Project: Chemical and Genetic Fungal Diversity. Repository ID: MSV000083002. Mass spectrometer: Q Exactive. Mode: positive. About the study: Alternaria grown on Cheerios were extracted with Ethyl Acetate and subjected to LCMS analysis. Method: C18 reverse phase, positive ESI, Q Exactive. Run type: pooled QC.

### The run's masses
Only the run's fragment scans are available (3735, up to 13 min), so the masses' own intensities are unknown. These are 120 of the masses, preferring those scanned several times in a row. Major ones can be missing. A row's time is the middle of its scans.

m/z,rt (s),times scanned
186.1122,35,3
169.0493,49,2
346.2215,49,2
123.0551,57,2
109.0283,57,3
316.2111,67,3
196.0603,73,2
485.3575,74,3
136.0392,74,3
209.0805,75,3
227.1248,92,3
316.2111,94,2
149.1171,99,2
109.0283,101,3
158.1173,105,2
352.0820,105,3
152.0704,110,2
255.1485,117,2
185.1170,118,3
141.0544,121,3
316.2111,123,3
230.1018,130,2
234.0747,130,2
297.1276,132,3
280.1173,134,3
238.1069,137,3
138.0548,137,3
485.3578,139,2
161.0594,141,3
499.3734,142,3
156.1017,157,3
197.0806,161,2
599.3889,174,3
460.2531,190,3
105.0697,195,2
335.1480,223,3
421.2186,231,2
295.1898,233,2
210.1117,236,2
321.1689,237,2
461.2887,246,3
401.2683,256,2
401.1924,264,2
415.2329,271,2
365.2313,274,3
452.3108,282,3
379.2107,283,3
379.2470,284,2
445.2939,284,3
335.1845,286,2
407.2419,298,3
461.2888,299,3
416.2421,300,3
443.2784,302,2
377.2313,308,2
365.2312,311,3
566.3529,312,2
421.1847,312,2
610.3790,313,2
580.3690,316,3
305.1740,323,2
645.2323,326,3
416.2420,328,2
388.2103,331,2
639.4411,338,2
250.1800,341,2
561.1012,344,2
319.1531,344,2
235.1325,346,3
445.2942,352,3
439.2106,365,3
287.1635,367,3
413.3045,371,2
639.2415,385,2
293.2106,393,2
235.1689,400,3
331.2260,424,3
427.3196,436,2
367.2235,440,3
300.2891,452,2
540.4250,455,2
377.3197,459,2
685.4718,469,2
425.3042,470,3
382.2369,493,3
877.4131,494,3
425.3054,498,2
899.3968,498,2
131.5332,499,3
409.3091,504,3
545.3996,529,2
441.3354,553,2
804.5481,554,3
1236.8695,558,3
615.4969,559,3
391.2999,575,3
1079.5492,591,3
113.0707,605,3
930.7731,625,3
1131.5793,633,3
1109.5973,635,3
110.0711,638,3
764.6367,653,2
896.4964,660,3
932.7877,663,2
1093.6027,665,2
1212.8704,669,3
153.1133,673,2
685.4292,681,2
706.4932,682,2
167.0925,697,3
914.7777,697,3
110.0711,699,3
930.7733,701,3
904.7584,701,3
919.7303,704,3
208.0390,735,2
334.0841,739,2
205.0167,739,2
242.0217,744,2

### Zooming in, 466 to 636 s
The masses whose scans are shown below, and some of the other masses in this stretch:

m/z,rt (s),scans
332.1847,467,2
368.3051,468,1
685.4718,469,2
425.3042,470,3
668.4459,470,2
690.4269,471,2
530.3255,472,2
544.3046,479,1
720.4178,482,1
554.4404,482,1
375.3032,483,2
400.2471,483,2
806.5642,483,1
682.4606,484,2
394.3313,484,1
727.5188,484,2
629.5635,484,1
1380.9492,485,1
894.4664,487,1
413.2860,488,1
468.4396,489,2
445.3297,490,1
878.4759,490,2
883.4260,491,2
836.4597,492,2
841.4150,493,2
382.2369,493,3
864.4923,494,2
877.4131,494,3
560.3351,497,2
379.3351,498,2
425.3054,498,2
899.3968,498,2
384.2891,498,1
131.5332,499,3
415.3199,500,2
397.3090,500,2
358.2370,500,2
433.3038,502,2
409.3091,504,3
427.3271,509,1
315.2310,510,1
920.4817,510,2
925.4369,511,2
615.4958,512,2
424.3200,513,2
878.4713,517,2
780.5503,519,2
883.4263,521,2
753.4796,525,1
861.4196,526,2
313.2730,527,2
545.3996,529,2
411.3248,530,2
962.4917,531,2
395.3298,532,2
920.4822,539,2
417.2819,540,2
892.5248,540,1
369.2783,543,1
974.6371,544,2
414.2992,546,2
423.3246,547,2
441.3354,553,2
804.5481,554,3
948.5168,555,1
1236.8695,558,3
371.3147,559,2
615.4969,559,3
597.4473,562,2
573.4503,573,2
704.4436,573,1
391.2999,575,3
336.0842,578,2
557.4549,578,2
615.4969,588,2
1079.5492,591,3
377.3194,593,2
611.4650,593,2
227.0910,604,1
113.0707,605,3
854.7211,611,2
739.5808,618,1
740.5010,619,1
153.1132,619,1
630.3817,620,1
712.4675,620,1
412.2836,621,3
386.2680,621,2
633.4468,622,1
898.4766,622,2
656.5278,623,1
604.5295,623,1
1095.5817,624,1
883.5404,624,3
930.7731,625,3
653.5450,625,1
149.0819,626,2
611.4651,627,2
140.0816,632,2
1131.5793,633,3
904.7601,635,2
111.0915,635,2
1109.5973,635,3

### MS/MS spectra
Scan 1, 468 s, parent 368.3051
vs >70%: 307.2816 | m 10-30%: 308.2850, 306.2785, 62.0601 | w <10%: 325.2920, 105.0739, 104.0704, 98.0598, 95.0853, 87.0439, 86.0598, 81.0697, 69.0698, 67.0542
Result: By mass alone: 104.0704 C4H10NO2+, 87.0439 C4H7O2+, 62.0601 C2H8NO+.

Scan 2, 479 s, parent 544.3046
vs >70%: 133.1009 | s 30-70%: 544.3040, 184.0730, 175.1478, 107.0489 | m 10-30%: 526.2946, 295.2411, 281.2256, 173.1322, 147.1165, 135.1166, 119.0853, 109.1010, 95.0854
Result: Mass differences fit H2O to 526.2946. Ranked ion formulas (unconfirmed): C34H42NO5+, score 0.90. Under C34H42NO5+: assigned product ions: 526.2946 C34H40NO4+, 295.2411 C22H31+, 281.2256 C21H29+, 175.1478 C13H19+, 173.1322 C13H17+, 147.1165 C11H15+, 135.1166 C10H15+, 133.1009 C10H13+, 119.0853 C9H11+, 109.1010 C8H13+, 107.0489 C7H7O+, 95.0854 C7H11+.

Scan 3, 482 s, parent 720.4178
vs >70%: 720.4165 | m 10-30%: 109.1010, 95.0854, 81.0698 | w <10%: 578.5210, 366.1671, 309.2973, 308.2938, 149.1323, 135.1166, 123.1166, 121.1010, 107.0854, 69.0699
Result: [M+K]+ of C36H63N3O9; a weak lead is Enniatin A, CCC(C)C1C(=O)OC(C(C)C)C(=O)N(C)C(C(C)CC)C(=O)OC(C(C)C)C(=O)N(C)C(C(C)CC)C(=O)OC(C(C)C)C(=O)N1C or something close to it. A better scan would help confirm this. Confidence 0.66.
Ranked candidates for C36H63N3O9 [M+K]+:
  Enniatin A, CCC(C)C1C(=O)OC(C(C)C)C(=O)N(C)C(C(C)CC)C(=O)OC(C(C)C)C(=O)N(C)C(C(C)CC)C(=O)OC(C(C)C)C(=O)N1C 0.35
  other 0.65
Annotated peaks:
  720.4165 C36H63KN3O9+ precursor
  366.1671 C17H29KNO5+
  308.2938 C20H38NO+
  149.1323 C11H17+
  135.1166 C10H15+
  123.1166 C9H15+
  121.1010 C9H13+
  109.1010 C8H13+
  107.0854 C8H11+
  95.0854 C7H11+
  81.0698 C6H9+
  69.0699 C5H9+

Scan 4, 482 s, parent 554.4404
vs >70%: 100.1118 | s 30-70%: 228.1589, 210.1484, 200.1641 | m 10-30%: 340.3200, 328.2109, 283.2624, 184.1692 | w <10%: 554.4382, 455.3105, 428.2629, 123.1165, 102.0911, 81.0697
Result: Composition C32H60NO6+; not identified further. A better scan would help confirm this. Confidence 0.94.
Annotated peaks:
  554.4382 C32H60NO6+ precursor
  340.3200 C21H42NO2+
  328.2109 C17H30NO5+
  283.2624 C18H35O2+
  228.1589 C12H22NO3+
  210.1484 C12H20NO2+
  200.1641 C11H22NO2+
  184.1692 C11H22NO+
  123.1165 C9H15+
  102.0911 C5H12NO+
  100.1118 C6H14N+

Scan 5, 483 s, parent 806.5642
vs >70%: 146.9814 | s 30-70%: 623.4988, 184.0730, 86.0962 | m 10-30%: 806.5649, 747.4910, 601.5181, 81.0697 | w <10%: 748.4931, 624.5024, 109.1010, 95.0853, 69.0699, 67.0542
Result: C44H82NNaO8P+; most likely C44H82NO8P as [M+Na]+. No structure assigned. Confidence 0.84.
Annotated peaks:
  806.5649 C44H82NNaO8P+ precursor
  747.4910 C41H73NaO8P+
  601.5181 C39H69O4+
  146.9814 C2H5NaO4P+
  109.1010 C8H13+
  95.0853 C7H11+
  86.0962 C5H12N+
  81.0697 C6H9+
  69.0699 C5H9+
  67.0542 C5H7+

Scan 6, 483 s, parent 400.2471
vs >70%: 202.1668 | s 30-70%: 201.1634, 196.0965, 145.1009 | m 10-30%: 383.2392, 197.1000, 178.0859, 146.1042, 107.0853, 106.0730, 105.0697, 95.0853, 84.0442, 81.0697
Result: Tentative composition C24H34NO4+. Confidence 0.87.
Annotated peaks:
  201.1634 C15H21+
  196.0965 C10H14NO3+
  178.0859 C10H12NO2+
  145.1009 C11H13+
  107.0853 C8H11+
  105.0697 C8H9+
  95.0853 C7H11+
  84.0442 C4H6NO+
  81.0697 C6H9+

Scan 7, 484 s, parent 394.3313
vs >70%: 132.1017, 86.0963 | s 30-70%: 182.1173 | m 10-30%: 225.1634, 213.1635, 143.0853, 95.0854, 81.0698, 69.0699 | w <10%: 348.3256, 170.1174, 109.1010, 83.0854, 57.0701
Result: C24H44NO3+; most likely C24H43NO3 as [M+H]+. No structure assigned. Confidence 0.95.
Annotated peaks:
  348.3256 C23H42NO+
  213.1635 C16H21+
  182.1173 C10H16NO2+
  170.1174 C9H16NO2+
  143.0853 C11H11+
  132.1017 C6H14NO2+
  109.1010 C8H13+
  95.0854 C7H11+
  86.0963 C5H12N+
  83.0854 C6H11+
  81.0698 C6H9+
  69.0699 C5H9+
  57.0701 C4H9+

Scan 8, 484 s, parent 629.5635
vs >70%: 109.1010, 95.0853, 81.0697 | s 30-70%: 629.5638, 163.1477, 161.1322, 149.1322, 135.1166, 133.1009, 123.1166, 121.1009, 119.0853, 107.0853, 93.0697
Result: Ranked ion formulas (unconfirmed): C45H73O+, score 0.84. Top candidate: [M+H]+ of C45H72O. Under C45H73O+: fragments: 163.1477 C12H19+, 161.1322 C12H17+, 149.1322 C11H17+, 135.1166 C10H15+, 133.1009 C10H13+, 123.1166 C9H15+, 121.1009 C9H13+, 119.0853 C9H11+, 109.1010 C8H13+, 107.0853 C8H11+, 95.0853 C7H11+, 93.0697 C7H9+, 81.0697 C6H9+.

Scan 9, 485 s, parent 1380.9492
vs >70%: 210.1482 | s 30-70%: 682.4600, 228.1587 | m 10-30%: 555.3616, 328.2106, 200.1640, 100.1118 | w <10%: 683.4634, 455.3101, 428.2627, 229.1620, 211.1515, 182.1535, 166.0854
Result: [2M+NH4]+ of C36H63N3O9; a weak lead is Enniatin A, CCC(C)C1C(=O)OC(C(C)C)C(=O)N(C)C(C(C)CC)C(=O)OC(C(C)C)C(=O)N(C)C(C(C)CC)C(=O)OC(C(C)C)C(=O)N1C or something close to it. This ion alone may not settle the call. Confidence 0.50.
Annotated peaks:
  455.3101 C24H43N2O6+
  328.2106 C17H30NO5+
  228.1587 C12H22NO3+
  210.1482 C12H20NO2+
  200.1640 C11H22NO2+
  100.1118 C6H14N+

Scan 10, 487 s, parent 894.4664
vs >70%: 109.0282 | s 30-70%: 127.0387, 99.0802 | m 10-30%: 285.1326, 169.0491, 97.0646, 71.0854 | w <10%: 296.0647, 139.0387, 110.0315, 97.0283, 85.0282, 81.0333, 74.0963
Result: Tentative composition C42H72NO19+. Confidence 0.55.
Annotated peaks:
  285.1326 C14H21O6+
  169.0491 C8H9O4+
  139.0387 C7H7O3+
  127.0387 C6H7O3+
  109.0282 C6H5O2+
  99.0802 C6H11O+
  97.0646 C6H9O+
  97.0283 C5H5O2+
  81.0333 C5H5O+
  71.0854 C5H11+

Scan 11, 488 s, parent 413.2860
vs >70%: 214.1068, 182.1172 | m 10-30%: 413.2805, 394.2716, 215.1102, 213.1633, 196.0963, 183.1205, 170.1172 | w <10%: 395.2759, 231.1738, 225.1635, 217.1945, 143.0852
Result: By mass alone: 170.1172 C9H16NO2+, 143.0852 C11H11+.

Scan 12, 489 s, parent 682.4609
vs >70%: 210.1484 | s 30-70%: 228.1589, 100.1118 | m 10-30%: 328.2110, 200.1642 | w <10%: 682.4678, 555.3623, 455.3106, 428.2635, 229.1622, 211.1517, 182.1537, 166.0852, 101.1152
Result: Appears at about the same time as scan 3, and the two masses fit one molecule, C36H63N3O9, as [M+K]+ there and [M+H]+ here. Neutral formula C36H63N3O9 ([M+H]+); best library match Enniatin A, SMILES CCC(C)C1C(=O)OC(C(C)C)C(=O)N(C)C(C(C)CC)C(=O)OC(C(C)C)C(=O)N(C)C(C(C)CC)C(=O)OC(C(C)C)C(=O)N1C. Regioisomers cannot be ruled out by MS2.
Annotated peaks:
  682.4678 C36H64N3O9+ precursor
  555.3623 C29H51N2O8+
  455.3106 C24H43N2O6+
  428.2635 C22H38NO7+
  328.2110 C17H30NO5+
  228.1589 C12H22NO3+
  210.1484 C12H20NO2+
  200.1642 C11H22NO2+
  182.1537 C11H20NO+
  166.0852 C9H12NO2+
  100.1118 C6H14N+

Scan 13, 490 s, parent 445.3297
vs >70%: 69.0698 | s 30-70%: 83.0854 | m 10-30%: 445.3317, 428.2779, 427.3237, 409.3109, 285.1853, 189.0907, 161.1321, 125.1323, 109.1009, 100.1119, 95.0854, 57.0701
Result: C28H45O4+; most likely C28H44O4 as [M+H]+. No structure assigned. Confidence 0.90.
Ranked candidates for C28H44O4 [M+H]+:
  3beta,5alpha,9alpha-trihydroxyergosta-7,22-dien-6-one, CC(C)C(C)C=CC(C)C1CCC2C3=CC(=O)C4(O)CC(O)CCC4(C)C3(O)CCC21C 0.32
  CC(C)C(C)C=CC(C)C1CCC2C1(C)CCC1C23OOC2(C=C3O)CC(O)CCC12C 0.07
  5,9-Epidioxy-3-hydroxyergost-7-en-6-one, CC(C)C(C)CCC(C)C1CCC2C3=CC(=O)C45CC(O)CCC4(C)C3(CCC21C)OO5 0.04
  CC(C)C(C)C=CC(C)C1CCC2C1(C)CCC1C23OOC2(CC(O)CCC12C)C1OC13 0.03
  other 0.54
Annotated peaks:
  445.3317 C28H45O4+ precursor
  409.3109 C28H41O2+
  285.1853 C19H25O2+
  189.0907 C12H13O2+
  161.1321 C12H17+
  125.1323 C9H17+
  109.1009 C8H13+
  95.0854 C7H11+
  83.0854 C6H11+
  69.0698 C5H9+
  57.0701 C4H9+

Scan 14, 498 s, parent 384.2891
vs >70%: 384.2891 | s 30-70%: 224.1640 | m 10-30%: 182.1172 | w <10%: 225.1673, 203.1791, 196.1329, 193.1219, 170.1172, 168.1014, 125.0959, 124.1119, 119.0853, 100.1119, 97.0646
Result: Ranked ion formulas (unconfirmed): C25H38NO2+, score 0.86. Under C25H38NO2+: assigned product ions: 224.1640 C13H22NO2+, 203.1791 C15H23+, 196.1329 C11H18NO2+, 193.1219 C12H17O2+, 182.1172 C10H16NO2+, 170.1172 C9H16NO2+, 168.1014 C9H14NO2+, 125.0959 C8H13O+, 124.1119 C8H14N+, 119.0853 C9H11+, 100.1119 C6H14N+, 97.0646 C6H9O+.

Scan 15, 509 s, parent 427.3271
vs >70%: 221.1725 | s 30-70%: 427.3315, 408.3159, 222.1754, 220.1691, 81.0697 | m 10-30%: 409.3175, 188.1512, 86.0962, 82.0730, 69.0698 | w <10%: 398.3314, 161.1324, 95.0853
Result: By mass alone: 161.1324 C12H17+, 95.0853 C7H11+, 86.0962 C5H12N+, 81.0697 C6H9+, 69.0698 C5H9+. Commonly read as 86.0962 (leucine or isoleucine immonium), though other structures fit.

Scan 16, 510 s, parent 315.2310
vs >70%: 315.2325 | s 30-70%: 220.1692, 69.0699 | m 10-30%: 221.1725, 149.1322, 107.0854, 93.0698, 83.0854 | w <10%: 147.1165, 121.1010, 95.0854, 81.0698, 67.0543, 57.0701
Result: Composition C21H31O2+; not identified further. Confidence 1.00.
Annotated peaks:
  315.2325 C21H31O2+ precursor
  149.1322 C11H17+
  147.1165 C11H15+
  121.1010 C9H13+
  107.0854 C8H11+
  95.0854 C7H11+
  93.0698 C7H9+
  83.0854 C6H11+
  81.0698 C6H9+
  69.0699 C5H9+
  67.0543 C5H7+
  57.0701 C4H9+

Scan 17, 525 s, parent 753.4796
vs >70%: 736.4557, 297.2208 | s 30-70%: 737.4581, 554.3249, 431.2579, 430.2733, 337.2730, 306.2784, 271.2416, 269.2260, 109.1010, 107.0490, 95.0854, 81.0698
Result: By mass alone: 109.1010 C8H13+, 107.0490 C7H7O+, 95.0854 C7H11+, 81.0698 C6H9+. Ranked ion formulas (unconfirmed): C45H66N2NaO6+, score 0.13.

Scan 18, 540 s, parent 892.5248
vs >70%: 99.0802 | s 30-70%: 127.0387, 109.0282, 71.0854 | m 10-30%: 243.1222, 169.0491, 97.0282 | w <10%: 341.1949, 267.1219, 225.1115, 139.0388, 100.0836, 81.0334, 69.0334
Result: C44H78NO17+; most likely C44H74O17 as [M+NH4]+. No structure assigned. Confidence 0.86.
Annotated peaks:
  341.1949 C18H29O6+
  267.1219 C14H19O5+
  243.1222 C12H19O5+
  225.1115 C12H17O4+
  169.0491 C8H9O4+
  139.0388 C7H7O3+
  127.0387 C6H7O3+
  109.0282 C6H5O2+
  99.0802 C6H11O+
  97.0282 C5H5O2+
  81.0334 C5H5O+
  71.0854 C5H11+
  69.0334 C4H5O+

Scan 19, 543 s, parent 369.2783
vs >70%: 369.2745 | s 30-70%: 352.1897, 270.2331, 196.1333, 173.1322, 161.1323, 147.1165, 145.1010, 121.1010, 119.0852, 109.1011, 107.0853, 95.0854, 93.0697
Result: By mass alone: 173.1322 C13H17+, 161.1323 C12H17+, 147.1165 C11H15+, 145.1010 C11H13+, 121.1010 C9H13+, 119.0852 C9H11+, 109.1011 C8H13+, 107.0853 C8H11+, 95.0854 C7H11+, 93.0697 C7H9+.

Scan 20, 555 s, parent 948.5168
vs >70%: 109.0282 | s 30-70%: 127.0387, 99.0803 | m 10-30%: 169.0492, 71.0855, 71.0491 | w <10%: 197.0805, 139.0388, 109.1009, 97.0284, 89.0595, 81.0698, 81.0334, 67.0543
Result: Tentative composition C46H78NO19+. Confidence 0.60.
Annotated peaks:
  197.0805 C10H13O4+
  169.0492 C8H9O4+
  139.0388 C7H7O3+
  127.0387 C6H7O3+
  109.1009 C8H13+
  109.0282 C6H5O2+
  99.0803 C6H11O+
  97.0284 C5H5O2+
  89.0595 C4H9O2+
  81.0698 C6H9+
  81.0334 C5H5O+
  71.0855 C5H11+
  71.0491 C4H7O+
  67.0543 C5H7+

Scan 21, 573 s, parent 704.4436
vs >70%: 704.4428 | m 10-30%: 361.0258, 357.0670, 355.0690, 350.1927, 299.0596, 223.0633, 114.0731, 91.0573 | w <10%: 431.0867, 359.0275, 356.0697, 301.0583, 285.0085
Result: Tentative composition C36H63N3NaO9+. A better scan would help confirm this.

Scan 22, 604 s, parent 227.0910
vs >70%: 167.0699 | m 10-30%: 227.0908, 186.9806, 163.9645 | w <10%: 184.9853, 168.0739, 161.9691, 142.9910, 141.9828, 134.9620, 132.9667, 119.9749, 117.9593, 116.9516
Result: C11H15O5+; most likely C11H14O5 as [M+H]+. No structure assigned. Confidence 0.81.
Annotated peaks:
  227.0908 C11H15O5+ precursor
  167.0699 C9H11O3+

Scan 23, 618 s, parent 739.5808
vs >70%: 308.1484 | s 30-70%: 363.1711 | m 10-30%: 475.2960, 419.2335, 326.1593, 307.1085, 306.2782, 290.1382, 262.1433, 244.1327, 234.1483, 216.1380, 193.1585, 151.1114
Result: By mass alone: 151.1114 C10H15O+.

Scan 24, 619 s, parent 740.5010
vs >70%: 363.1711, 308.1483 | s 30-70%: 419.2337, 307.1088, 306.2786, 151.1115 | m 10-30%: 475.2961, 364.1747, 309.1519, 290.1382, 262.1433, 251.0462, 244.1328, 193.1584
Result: By mass alone: 151.1115 C10H15O+.

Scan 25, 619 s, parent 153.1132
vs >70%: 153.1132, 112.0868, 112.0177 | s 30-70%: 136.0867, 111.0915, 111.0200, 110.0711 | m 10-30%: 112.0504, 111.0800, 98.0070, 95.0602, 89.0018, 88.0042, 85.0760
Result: Composition C7H13N4+; not identified further.

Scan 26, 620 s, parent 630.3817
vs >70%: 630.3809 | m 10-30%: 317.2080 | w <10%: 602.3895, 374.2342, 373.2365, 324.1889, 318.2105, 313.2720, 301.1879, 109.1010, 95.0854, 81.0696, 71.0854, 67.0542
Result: C31H53N5NaO7+; most likely C31H53N5O7 as [M+Na]+. No structure assigned. Confidence 0.98.
Annotated peaks:
  630.3809 C31H53N5NaO7+ precursor
  602.3895 C30H53N5NaO6+
  373.2365 C23H33O4+
  324.1889 C14H27N3NaO4+
  317.2080 C18H30NaO3+
  301.1879 C16H26N2NaO2+
  109.1010 C8H13+
  95.0854 C7H11+
  81.0696 C6H9+
  71.0854 C5H11+
  67.0542 C5H7+

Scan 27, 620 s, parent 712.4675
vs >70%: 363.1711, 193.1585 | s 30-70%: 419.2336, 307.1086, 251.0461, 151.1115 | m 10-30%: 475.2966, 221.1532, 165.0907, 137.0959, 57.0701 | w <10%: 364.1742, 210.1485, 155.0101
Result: By mass alone: 151.1115 C10H15O+, 137.0959 C9H13O+, 57.0701 C4H9+. Ranked ion formulas (unconfirmed): C42H67NO6P+, score 0.13.

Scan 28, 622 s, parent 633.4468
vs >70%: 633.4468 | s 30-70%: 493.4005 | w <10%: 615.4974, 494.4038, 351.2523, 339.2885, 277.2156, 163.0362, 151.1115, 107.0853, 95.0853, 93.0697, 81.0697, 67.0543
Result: C39H62NaO5+; most likely C39H62O5 as [M+Na]+. No structure assigned. A better scan would help confirm this. Confidence 0.70.
Annotated peaks:
  633.4468 C39H62NaO5+ precursor
  493.4005 C32H54NaO2+
  351.2523 C21H35O4+
  339.2885 C21H39O3+
  277.2156 C18H29O2+
  163.0362 C7H8NaO3+
  151.1115 C10H15O+
  95.0853 C7H11+
  93.0697 C7H9+
  81.0697 C6H9+
  67.0543 C5H7+

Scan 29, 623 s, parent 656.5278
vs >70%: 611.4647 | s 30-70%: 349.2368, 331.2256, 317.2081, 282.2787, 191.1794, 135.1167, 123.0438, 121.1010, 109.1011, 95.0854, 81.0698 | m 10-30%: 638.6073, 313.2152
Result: By mass alone: 135.1167 C10H15+, 123.0438 C7H7O2+, 121.1010 C9H13+, 109.1011 C8H13+, 95.0854 C7H11+, 81.0698 C6H9+.

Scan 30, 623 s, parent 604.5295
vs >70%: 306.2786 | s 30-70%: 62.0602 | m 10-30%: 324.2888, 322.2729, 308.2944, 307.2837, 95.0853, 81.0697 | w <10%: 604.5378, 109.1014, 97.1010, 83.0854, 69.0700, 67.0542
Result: Tentative composition C38H70NO4+. A better scan would help confirm this. Confidence 0.85.
Annotated peaks:
  324.2888 C20H38NO2+
  322.2729 C20H36NO2+
  308.2944 C20H38NO+
  306.2786 C20H36NO+
  109.1014 C8H13+
  97.1010 C7H13+
  95.0853 C7H11+
  83.0854 C6H11+
  81.0697 C6H9+
  69.0700 C5H9+
  67.0542 C5H7+
  62.0602 C2H8NO+

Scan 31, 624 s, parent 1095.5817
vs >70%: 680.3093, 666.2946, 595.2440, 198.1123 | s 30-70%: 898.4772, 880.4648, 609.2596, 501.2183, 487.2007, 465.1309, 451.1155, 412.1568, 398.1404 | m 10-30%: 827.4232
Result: No confident match or formula.

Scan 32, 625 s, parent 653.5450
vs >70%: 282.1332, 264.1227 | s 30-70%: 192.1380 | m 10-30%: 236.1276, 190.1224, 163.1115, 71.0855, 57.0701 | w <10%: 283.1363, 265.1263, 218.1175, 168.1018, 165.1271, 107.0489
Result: Tentative composition C38H73N2O6+. The call may need more than this one scan. Confidence 0.58.
Annotated peaks:
  282.1332 C14H20NO5+
  264.1227 C14H18NO4+
  236.1276 C13H18NO3+
  218.1175 C13H16NO2+
  192.1380 C12H18NO+
  190.1224 C12H16NO+
  168.1018 C9H14NO2+
  165.1271 C11H17O+
  163.1115 C11H15O+
  107.0489 C7H7O+
  71.0855 C5H11+
  57.0701 C4H9+

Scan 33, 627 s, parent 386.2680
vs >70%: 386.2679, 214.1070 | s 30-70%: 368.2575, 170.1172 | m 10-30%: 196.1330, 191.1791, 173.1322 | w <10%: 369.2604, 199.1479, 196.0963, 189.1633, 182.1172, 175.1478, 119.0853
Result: C24H36NO3+; most likely C24H35NO3 as [M+H]+. No structure assigned. Confidence 0.92.
Annotated peaks:
  386.2679 C24H36NO3+ precursor
  368.2575 C24H34NO2+
  199.1479 C15H19+
  196.1330 C11H18NO2+
  196.0963 C10H14NO3+
  191.1791 C14H23+
  189.1633 C14H21+
  182.1172 C10H16NO2+
  175.1478 C13H19+
  173.1322 C13H17+
  170.1172 C9H16NO2+
  119.0853 C9H11+

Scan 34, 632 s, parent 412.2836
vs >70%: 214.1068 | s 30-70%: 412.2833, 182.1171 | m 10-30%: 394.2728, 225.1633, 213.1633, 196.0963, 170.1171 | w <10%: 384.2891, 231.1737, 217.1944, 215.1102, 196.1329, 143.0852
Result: Composition C26H38NO3+; not identified further. Confidence 0.99.
Annotated peaks:
  412.2833 C26H38NO3+ precursor
  394.2728 C26H36NO2+
  384.2891 C25H38NO2+
  231.1737 C16H23O+
  225.1633 C17H21+
  217.1944 C16H25+
  213.1633 C16H21+
  196.1329 C11H18NO2+
  196.0963 C10H14NO3+
  182.1171 C10H16NO2+
  170.1171 C9H16NO2+
  143.0852 C11H11+

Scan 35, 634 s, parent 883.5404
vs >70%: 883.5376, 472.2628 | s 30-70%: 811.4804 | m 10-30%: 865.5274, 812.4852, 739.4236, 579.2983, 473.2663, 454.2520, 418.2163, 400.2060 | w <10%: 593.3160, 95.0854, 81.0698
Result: By mass alone: 95.0854 C7H11+, 81.0698 C6H9+.

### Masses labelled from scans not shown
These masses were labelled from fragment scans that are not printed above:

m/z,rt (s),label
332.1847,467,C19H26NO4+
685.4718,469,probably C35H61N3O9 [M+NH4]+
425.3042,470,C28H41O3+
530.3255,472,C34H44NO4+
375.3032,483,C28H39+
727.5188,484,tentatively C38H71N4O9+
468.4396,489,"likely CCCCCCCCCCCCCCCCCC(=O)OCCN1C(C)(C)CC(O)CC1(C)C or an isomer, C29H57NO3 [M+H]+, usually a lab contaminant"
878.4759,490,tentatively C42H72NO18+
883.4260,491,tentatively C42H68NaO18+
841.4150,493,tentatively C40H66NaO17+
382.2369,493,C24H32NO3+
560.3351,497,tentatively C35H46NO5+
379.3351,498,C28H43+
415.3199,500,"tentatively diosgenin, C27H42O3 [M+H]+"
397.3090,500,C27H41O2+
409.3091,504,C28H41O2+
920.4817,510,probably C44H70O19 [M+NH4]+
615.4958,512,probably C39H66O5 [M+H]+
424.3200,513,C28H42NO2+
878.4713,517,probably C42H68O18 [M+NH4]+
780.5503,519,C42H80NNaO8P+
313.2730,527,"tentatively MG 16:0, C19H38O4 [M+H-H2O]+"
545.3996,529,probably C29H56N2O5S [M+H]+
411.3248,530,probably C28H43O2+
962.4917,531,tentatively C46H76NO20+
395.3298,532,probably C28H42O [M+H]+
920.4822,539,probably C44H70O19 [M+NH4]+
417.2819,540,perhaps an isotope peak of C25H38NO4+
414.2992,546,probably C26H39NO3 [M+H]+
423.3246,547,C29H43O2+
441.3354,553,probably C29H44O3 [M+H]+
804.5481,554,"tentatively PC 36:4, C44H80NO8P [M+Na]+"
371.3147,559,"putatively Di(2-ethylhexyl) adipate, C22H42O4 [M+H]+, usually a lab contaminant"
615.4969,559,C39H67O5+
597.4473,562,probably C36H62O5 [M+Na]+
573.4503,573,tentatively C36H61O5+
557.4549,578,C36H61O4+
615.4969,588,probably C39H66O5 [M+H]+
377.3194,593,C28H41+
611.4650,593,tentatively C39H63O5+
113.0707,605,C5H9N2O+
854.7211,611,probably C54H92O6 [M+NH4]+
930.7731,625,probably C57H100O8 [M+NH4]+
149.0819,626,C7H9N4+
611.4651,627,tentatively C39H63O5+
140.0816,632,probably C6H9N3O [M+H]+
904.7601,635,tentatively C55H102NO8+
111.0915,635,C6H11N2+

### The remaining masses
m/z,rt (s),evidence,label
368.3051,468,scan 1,unassigned
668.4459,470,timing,probably [M+H]+ of the molecule that gives 685.4718 (C35H61N3O9)
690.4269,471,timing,probably [M+Na]+ of the molecule that gives 685.4718 (C35H61N3O9)
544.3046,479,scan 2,unassigned
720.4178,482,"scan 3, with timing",probably [M+K]+ of the molecule that gives 682.4606 (putatively Enniatin A or an isomer)
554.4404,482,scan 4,probably C32H60NO6+
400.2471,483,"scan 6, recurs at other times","tentatively C24H34NO4+ (perhaps background, or a peak's tail)"
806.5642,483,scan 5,probably C44H82NO8P [M+Na]+
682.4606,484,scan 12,"putatively Enniatin A or an isomer, C36H63N3O9 [M+H]+"
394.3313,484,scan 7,probably C24H43NO3 [M+H]+
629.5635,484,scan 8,unassigned
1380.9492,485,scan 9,"tentatively Enniatin A or an isomer, C36H63N3O9 [2M+NH4]+"
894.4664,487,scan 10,tentatively C42H72NO19+
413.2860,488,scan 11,unassigned
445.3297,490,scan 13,probably C28H44O4 [M+H]+
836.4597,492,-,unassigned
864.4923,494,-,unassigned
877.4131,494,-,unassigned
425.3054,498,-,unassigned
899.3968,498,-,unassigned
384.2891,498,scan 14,unassigned
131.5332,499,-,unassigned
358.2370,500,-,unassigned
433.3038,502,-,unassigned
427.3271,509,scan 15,unassigned
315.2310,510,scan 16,C21H31O2+
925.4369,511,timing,probably [M+Na]+ of the molecule that gives 920.4817 (C44H70O19)
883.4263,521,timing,probably [M+Na]+ of the molecule that gives 878.4713 (C42H68O18)
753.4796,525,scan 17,unassigned
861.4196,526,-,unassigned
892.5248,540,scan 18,probably C44H74O17 [M+NH4]+
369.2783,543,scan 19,unassigned
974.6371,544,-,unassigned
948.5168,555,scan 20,tentatively C46H78NO19+
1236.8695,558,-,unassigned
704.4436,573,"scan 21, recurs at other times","tentatively C36H63N3NaO9+ (perhaps background, or a peak's tail)"
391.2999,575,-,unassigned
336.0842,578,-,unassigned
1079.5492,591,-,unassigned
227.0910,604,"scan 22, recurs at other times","probably C11H14O5 [M+H]+ (perhaps background, or a peak's tail)"
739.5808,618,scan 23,unassigned
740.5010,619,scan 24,unassigned
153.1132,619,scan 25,probably C7H13N4+
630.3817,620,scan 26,probably C31H53N5O7 [M+Na]+
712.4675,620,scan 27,unassigned
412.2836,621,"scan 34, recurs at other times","C26H38NO3+ (perhaps background, or a peak's tail)"
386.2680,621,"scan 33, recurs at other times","probably C24H35NO3 [M+H]+ (perhaps background, or a peak's tail)"
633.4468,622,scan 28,probably C39H62O5 [M+Na]+
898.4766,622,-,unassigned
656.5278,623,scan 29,unassigned
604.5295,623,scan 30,tentatively C38H70NO4+
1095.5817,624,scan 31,unassigned
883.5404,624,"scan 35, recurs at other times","unassigned (perhaps background, or a peak's tail)"
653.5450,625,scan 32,tentatively C38H73N2O6+
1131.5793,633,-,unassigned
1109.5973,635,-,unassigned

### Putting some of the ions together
- At 469 s, 3 masses probably come from one molecule, C35H61N3O9: 685.4718 [M+NH4]+, 668.4459 [M+H]+ and 690.4269 [M+Na]+.
- At 484 s, 2 masses probably come from one molecule, putatively Enniatin A or an isomer (C36H63N3O9): 682.4606 [M+H]+ and 720.4178 [M+K]+.
- At 510 s, 2 masses probably come from one molecule, C44H70O19: 920.4817 [M+NH4]+ and 925.4369 [M+Na]+.
- At 517 s, 2 masses probably come from one molecule, C42H68O18: 878.4713 [M+NH4]+ and 883.4263 [M+Na]+.